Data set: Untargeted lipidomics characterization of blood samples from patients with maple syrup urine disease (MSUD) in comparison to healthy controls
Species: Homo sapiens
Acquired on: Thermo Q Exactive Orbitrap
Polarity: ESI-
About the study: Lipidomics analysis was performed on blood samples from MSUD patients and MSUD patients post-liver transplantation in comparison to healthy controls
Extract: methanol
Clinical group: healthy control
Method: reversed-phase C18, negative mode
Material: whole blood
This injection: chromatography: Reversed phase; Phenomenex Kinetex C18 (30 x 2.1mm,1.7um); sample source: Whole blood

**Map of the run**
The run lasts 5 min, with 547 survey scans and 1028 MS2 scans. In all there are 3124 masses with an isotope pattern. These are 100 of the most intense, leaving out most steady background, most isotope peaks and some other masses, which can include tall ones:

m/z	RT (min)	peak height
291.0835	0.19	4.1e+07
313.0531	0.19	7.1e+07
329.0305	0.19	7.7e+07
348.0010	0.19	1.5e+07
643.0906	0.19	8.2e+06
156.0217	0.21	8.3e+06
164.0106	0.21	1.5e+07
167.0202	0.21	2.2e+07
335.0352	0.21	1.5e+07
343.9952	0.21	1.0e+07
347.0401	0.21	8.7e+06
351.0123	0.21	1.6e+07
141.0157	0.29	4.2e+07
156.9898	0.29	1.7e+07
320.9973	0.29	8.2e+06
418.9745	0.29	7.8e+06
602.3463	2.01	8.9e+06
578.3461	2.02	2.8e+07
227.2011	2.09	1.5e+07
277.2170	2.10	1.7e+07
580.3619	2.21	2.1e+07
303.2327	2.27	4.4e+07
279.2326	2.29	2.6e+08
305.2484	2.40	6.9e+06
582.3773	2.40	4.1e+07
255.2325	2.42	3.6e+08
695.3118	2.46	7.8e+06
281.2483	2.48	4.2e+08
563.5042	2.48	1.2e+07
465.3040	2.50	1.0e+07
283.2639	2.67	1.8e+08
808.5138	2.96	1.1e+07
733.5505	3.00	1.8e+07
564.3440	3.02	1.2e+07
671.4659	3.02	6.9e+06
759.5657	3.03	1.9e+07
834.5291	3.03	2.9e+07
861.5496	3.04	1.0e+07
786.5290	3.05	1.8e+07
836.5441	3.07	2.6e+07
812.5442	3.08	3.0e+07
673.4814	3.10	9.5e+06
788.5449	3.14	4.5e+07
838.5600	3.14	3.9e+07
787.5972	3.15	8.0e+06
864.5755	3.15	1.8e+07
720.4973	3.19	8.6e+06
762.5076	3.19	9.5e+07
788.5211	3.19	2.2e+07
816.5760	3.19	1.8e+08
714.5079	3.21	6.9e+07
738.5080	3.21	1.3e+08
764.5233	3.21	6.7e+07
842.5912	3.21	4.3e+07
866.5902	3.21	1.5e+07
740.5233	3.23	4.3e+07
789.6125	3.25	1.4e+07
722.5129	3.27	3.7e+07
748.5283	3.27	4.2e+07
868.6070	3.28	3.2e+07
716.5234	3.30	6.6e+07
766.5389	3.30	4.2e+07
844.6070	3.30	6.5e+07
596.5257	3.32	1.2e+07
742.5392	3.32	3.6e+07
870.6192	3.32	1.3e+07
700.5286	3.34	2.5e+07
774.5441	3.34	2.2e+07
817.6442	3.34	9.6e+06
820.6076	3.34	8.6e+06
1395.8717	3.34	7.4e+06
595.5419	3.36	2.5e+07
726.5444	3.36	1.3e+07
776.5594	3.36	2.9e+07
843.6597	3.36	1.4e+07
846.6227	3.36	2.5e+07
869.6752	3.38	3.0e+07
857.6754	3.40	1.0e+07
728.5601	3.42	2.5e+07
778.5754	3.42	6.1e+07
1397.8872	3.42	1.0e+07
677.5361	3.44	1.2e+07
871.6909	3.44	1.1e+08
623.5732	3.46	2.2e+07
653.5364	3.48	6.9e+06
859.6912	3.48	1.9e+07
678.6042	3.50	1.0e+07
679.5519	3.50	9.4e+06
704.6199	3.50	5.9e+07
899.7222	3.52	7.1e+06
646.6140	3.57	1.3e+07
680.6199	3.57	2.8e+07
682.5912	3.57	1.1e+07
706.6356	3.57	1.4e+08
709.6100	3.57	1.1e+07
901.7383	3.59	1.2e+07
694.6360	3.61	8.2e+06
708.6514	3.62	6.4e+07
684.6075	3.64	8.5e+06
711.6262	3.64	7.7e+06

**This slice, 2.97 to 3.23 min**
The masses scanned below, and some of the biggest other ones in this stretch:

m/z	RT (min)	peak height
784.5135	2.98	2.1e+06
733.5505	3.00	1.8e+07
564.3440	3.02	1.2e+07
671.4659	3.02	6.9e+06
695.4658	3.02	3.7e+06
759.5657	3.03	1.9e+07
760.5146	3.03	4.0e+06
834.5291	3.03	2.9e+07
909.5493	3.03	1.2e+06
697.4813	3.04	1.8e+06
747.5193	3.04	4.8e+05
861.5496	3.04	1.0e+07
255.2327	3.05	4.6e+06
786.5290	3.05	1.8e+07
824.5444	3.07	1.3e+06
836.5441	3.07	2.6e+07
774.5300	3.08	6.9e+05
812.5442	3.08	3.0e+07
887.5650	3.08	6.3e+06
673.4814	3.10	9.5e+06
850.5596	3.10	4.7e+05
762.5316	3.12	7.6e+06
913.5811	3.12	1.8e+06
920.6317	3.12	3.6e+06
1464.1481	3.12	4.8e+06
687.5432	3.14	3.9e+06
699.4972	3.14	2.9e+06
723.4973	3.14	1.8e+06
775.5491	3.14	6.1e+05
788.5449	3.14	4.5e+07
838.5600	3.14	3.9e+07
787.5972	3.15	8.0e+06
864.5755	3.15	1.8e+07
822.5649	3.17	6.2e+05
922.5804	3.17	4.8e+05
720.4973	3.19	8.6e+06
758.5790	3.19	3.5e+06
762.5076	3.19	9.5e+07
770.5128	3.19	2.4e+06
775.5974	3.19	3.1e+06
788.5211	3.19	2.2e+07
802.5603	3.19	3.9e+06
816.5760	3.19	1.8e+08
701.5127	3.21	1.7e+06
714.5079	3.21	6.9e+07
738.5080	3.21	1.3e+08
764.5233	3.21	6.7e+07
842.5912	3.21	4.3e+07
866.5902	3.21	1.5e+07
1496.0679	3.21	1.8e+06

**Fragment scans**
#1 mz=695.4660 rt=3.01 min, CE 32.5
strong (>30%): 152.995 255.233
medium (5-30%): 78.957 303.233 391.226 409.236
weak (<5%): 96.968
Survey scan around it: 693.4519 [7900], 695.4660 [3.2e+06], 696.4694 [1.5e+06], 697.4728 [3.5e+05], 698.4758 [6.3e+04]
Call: The fragments point to phosphatidic acid: PA 16:0_20:4, C39H69O8P, [M-H]-. Chain lengths come from the fragments; sn-positions and double-bond positions are open.
Annotated peaks: 152.995 = C3H6O5P-; 255.233 = C16H31O2-; 303.233 = C20H31O2-; 391.226 = C19H36O6P-; 409.236 = C19H38O7P-

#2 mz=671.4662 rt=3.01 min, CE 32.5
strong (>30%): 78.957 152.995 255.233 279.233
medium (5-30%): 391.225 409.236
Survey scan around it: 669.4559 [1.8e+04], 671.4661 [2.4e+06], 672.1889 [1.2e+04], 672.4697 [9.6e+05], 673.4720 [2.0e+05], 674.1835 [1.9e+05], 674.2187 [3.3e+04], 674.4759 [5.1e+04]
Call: The fragments point to phosphatidic acid: PA 16:0_18:2, C37H69O8P, [M-H]-.
Annotated peaks: 152.995 = C3H6O5P-; 255.233 = C16H31O2-; 279.233 = C18H31O2-; 391.225 = C19H36O6P-; 409.236 = C19H38O7P-

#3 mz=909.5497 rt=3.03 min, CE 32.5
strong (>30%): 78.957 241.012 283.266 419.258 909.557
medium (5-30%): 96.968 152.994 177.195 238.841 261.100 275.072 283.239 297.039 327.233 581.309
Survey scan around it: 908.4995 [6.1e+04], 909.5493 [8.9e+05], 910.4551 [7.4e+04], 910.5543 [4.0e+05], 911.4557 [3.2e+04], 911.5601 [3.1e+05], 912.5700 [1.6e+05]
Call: [M-H]- of C49H83O13P. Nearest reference: PI 40:6; the fit is partial. Only the total of carbons and double bonds is known.
Annotated peaks: 241.012 = C6H10O8P-; 327.233 = C22H31O2-; 419.258 = C28H35O3-; 581.309 = C27H50O11P-; 909.557 = C49H82O13P- precursor

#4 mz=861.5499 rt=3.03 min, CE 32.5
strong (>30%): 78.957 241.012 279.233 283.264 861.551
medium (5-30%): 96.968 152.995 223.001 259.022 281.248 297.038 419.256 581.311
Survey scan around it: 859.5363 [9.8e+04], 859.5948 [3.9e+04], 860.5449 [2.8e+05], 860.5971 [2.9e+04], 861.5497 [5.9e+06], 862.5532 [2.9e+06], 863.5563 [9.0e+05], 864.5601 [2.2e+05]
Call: Level 3: PI 18:0_18:2 | C45H83O13P | [M-H]-.
Annotated peaks: 152.995 = C3H6O5P-; 223.001 = C6H8O7P-; 241.012 = C6H10O8P-; 259.022 = C6H12O9P-; 279.233 = C18H31O2-; 281.248 = C18H33O2-; 283.264 = C18H35O2-; 297.038 = C9H14O9P-; 419.256 = C21H40O6P-; 861.551 = C45H82O13P- precursor

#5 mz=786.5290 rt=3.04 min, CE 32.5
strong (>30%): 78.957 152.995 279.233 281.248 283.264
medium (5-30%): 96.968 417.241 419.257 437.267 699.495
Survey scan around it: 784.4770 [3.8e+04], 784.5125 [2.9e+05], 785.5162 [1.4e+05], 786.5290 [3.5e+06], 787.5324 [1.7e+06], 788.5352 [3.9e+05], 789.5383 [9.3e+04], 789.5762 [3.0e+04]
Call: phosphatidylserine; PS 36:2; C42H78NO10P; [M-H]-.
Annotated peaks: 152.995 = C3H6O5P-; 279.233 = C18H31O2-; 281.248 = C18H33O2-; 283.264 = C18H35O2-; 417.241 = C21H38O6P-; 419.257 = C21H40O6P-; 437.267 = C21H42O7P-; 699.495 = C39H72O8P- (C3H5NO2 lost)

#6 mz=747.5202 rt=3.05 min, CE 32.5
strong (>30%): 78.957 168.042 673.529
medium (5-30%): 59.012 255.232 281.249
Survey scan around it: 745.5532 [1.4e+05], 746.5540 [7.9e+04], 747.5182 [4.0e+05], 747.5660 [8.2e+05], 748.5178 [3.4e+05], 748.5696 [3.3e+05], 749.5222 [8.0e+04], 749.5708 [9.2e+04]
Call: The ion is C40H76O10P-. The spectrum may be mixed.

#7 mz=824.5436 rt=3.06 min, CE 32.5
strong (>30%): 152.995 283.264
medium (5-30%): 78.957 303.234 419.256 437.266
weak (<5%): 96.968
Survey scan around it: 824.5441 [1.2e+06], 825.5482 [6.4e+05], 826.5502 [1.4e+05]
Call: [M-H]- of PS 39:4, C45H80NO10P.
Annotated peaks: 152.995 = C3H6O5P-; 283.264 = C18H35O2-; 419.256 = C21H40O6P-; 437.266 = C21H42O7P-

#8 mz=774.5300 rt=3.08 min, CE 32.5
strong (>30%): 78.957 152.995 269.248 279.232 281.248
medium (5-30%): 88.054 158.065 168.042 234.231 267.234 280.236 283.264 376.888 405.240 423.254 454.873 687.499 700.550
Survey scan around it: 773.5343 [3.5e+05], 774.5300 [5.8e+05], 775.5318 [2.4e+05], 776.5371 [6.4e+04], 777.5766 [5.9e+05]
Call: PS 17:0_18:1, C41H78NO10P, [M-H]-; phosphatidylserine by its class-specific fragments.
Annotated peaks: 152.995 = C3H6O5P-; 168.042 = C4H11NO4P-; 269.248 = C17H33O2-; 279.232 = C18H31O2-; 281.248 = C18H33O2-; 283.264 = C18H35O2-; 405.240 = C20H38O6P-; 423.254 = C27H35O4-

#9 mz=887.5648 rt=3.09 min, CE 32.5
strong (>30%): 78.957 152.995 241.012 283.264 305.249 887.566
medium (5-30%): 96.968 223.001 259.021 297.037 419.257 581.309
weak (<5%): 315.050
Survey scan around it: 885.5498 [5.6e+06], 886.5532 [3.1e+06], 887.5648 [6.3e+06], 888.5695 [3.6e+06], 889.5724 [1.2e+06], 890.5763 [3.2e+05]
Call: The fragments point to phosphatidylinositol: PI 18:0_20:3, C47H85O13P, [M-H]-.
Annotated peaks: 152.995 = C3H6O5P-; 223.001 = C6H8O7P-; 241.012 = C6H10O8P-; 259.021 = C6H12O9P-; 283.264 = C18H35O2-; 297.037 = C9H14O9P-; 305.249 = C20H33O2-; 419.257 = C21H40O6P-; 581.309 = C27H50O11P-; 887.566 = C47H84O13P- precursor

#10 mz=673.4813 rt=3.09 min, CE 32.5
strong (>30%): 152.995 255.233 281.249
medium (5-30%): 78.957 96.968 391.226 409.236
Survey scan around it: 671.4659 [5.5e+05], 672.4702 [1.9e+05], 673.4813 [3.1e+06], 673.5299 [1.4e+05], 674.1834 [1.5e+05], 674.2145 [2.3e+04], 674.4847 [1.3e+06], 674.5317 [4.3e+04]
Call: Level 3: PA 16:0_18:1 | C37H71O8P | [M-H]-. Double-bond positions are not determined.
Annotated peaks: 152.995 = C3H6O5P-; 255.233 = C16H31O2-; 281.249 = C18H33O2-; 391.226 = C19H36O6P-; 409.236 = C19H38O7P-

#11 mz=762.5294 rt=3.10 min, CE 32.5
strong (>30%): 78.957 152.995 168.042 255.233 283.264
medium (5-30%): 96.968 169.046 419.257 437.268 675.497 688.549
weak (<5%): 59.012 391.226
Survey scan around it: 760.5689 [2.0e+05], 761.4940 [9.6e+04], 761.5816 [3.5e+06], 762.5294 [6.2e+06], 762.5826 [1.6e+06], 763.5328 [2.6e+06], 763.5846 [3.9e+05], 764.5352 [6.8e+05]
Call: phosphatidylserine; PS 16:0_18:0; C40H78NO10P; [M-H]-.
Annotated peaks: 152.995 = C3H6O5P-; 168.042 = C4H11NO4P-; 255.233 = C16H31O2-; 283.264 = C18H35O2-; 391.226 = C19H36O6P-; 419.257 = C21H40O6P-; 437.268 = C21H42O7P-; 675.497 = C37H72O8P- (C3H5NO2 lost)

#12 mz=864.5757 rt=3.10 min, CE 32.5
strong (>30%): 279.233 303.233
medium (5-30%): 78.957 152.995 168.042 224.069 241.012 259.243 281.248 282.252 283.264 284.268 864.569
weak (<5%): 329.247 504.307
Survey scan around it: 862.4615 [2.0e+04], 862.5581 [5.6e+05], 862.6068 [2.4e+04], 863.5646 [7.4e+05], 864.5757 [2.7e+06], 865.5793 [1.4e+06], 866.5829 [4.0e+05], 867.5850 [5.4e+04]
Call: [M+CH3COO]- of PC 18:2_20:4, C46H80NO8P (rule-based lipid annotation). Double-bond positions are not determined.
Annotated peaks: 152.995 = C3H6O5P-; 224.069 = C7H15NO5P-; 241.012 = C6H10O8P-; 259.243 = C19H31-; 279.233 = C18H31O2-; 281.248 = C18H33O2-; 283.264 = C18H35O2-; 303.233 = C20H31O2-; 864.569 = C48H83NO10P- precursor

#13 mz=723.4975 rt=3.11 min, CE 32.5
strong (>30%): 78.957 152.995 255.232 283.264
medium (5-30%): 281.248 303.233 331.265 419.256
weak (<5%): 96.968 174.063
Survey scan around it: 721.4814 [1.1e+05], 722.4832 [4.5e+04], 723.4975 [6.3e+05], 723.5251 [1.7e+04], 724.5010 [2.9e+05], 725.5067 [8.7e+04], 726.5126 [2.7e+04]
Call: phosphatidic acid; PA 38:4; C41H73O8P; [M-H]-. Sum composition; the individual chains are not resolved.
Annotated peaks: 152.995 = C3H6O5P-; 255.232 = C16H31O2-; 281.248 = C18H33O2-; 283.264 = C18H35O2-; 303.233 = C20H31O2-; 419.256 = C21H40O6P-

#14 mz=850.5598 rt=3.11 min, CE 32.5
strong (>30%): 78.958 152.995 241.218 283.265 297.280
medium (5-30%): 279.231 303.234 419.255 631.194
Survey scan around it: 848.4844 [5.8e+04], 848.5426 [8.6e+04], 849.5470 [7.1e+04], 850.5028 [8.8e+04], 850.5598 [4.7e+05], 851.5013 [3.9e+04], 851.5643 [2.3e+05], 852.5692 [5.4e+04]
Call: [M-H]- of PS 41:5, C47H82NO10P.
Annotated peaks: 152.995 = C3H6O5P-; 241.218 = C15H29O2-; 297.280 = C19H37O2-

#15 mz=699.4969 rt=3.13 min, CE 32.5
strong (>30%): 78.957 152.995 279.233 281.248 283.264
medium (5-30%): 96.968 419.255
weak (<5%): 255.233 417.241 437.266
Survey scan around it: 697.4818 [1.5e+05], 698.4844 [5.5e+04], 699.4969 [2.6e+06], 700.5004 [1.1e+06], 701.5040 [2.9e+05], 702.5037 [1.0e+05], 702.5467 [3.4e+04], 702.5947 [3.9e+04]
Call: phosphatidic acid; PA 36:2; C39H73O8P; [M-H]-. Sum composition; the individual chains are not resolved.
Annotated peaks: 152.995 = C3H6O5P-; 255.233 = C16H31O2-; 279.233 = C18H31O2-; 281.248 = C18H33O2-; 283.264 = C18H35O2-; 417.241 = C21H38O6P-; 419.255 = C21H40O6P-; 437.266 = C21H42O7P-

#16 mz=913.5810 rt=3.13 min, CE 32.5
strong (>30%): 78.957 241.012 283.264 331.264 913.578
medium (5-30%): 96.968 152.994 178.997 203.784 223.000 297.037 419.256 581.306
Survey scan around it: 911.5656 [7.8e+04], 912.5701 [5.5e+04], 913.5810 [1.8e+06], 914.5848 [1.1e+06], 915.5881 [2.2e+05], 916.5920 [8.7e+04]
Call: The fragments point to phosphatidylinositol: PI 18:0_22:4, C49H87O13P, [M-H]-. Double-bond positions are not determined.
Annotated peaks: 223.000 = C6H8O7P-; 241.012 = C6H10O8P-; 283.264 = C18H35O2-; 297.037 = C9H14O9P-; 331.264 = C22H35O2-; 419.256 = C21H40O6P-; 913.578 = C49H86O13P- precursor

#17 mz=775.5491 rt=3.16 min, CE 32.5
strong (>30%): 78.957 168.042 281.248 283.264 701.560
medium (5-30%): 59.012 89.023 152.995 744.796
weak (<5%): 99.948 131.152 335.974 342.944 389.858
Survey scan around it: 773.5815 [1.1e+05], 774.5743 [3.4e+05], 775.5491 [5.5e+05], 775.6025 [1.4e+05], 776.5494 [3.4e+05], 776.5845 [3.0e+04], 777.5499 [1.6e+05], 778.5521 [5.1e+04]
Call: Tentatively the lipid PE O-40:7 (C45H78NO7P, [M-H]-). The selected precursor is its M+1 isotope peak.

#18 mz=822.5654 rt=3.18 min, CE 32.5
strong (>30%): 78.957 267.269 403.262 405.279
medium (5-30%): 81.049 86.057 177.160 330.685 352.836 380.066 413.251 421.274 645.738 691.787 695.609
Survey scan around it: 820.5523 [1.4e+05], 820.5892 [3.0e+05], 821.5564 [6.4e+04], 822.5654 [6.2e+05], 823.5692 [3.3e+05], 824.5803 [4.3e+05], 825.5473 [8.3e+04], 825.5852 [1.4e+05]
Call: The ion is C46H81NO9P-. Likely class: Glycerophospholipids.
Annotated peaks: 267.269 = C18H35O-; 403.262 = C21H40O5P-; 405.279 = C28H37O2-; 421.274 = C28H37O3-

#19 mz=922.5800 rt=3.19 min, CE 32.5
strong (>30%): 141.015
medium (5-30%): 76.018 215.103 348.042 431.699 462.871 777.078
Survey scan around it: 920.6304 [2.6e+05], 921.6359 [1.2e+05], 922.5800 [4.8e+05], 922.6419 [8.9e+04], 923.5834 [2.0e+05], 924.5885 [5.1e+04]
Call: Ion formula probably C48H86NNaO12P-. Another ion of the same compound would help confirm this. Some main peaks are unassigned, so the spectrum may be mixed.

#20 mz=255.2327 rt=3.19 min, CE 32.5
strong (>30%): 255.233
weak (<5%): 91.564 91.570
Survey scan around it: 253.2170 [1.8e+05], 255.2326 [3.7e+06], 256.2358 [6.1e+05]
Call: The ion is C16H31O2-. Possibly formed in the source.

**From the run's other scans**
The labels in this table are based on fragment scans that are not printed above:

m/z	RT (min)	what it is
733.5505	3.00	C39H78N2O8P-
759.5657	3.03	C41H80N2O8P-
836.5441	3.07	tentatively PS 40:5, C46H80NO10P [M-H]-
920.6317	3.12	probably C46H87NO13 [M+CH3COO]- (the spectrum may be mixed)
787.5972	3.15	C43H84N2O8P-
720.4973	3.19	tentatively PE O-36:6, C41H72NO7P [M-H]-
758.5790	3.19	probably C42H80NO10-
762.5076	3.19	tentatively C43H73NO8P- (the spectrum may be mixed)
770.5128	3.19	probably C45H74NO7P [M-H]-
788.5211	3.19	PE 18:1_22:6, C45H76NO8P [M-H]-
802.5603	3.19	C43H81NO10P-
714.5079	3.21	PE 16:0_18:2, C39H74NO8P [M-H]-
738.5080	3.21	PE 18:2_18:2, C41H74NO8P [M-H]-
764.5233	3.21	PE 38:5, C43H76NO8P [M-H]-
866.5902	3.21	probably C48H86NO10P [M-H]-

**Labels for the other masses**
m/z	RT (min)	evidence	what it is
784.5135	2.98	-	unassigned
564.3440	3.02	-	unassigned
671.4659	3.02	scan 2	PA 16:0_18:2, C37H69O8P [M-H]-
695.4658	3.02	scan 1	PA 16:0_20:4, C39H69O8P [M-H]-
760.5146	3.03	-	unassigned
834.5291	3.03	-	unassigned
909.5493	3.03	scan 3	tentatively PI 40:6 or an isomer, C49H83O13P [M-H]-
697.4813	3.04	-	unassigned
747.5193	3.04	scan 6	probably C40H76O10P- (the spectrum may be mixed)
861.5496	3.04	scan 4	PI 18:0_18:2, C45H83O13P [M-H]-
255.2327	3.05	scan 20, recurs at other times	probably C16H31O2- (perhaps background, or a peak's tail)
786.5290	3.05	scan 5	PS 36:2, C42H78NO10P [M-H]-
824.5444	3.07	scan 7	PS 39:4, C45H80NO10P [M-H]-
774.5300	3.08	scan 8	PS 17:0_18:1, C41H78NO10P [M-H]-
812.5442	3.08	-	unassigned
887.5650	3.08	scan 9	PI 18:0_20:3, C47H85O13P [M-H]-
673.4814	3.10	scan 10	PA 16:0_18:1, C37H71O8P [M-H]-
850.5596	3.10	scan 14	PS 41:5, C47H82NO10P [M-H]-
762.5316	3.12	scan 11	PS 16:0_18:0, C40H78NO10P [M-H]-
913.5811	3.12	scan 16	PI 18:0_22:4, C49H87O13P [M-H]-
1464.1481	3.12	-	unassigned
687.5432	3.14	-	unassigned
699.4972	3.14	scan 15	PA 36:2, C39H73O8P [M-H]-
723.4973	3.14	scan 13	PA 38:4, C41H73O8P [M-H]-
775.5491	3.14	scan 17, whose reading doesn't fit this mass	unassigned
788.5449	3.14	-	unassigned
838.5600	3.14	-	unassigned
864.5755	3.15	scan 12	PC 18:2_20:4, C46H80NO8P [M+CH3COO]-
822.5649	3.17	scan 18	C46H81NO9P-
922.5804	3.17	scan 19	tentatively C48H86NNaO12P- (the spectrum may be mixed)
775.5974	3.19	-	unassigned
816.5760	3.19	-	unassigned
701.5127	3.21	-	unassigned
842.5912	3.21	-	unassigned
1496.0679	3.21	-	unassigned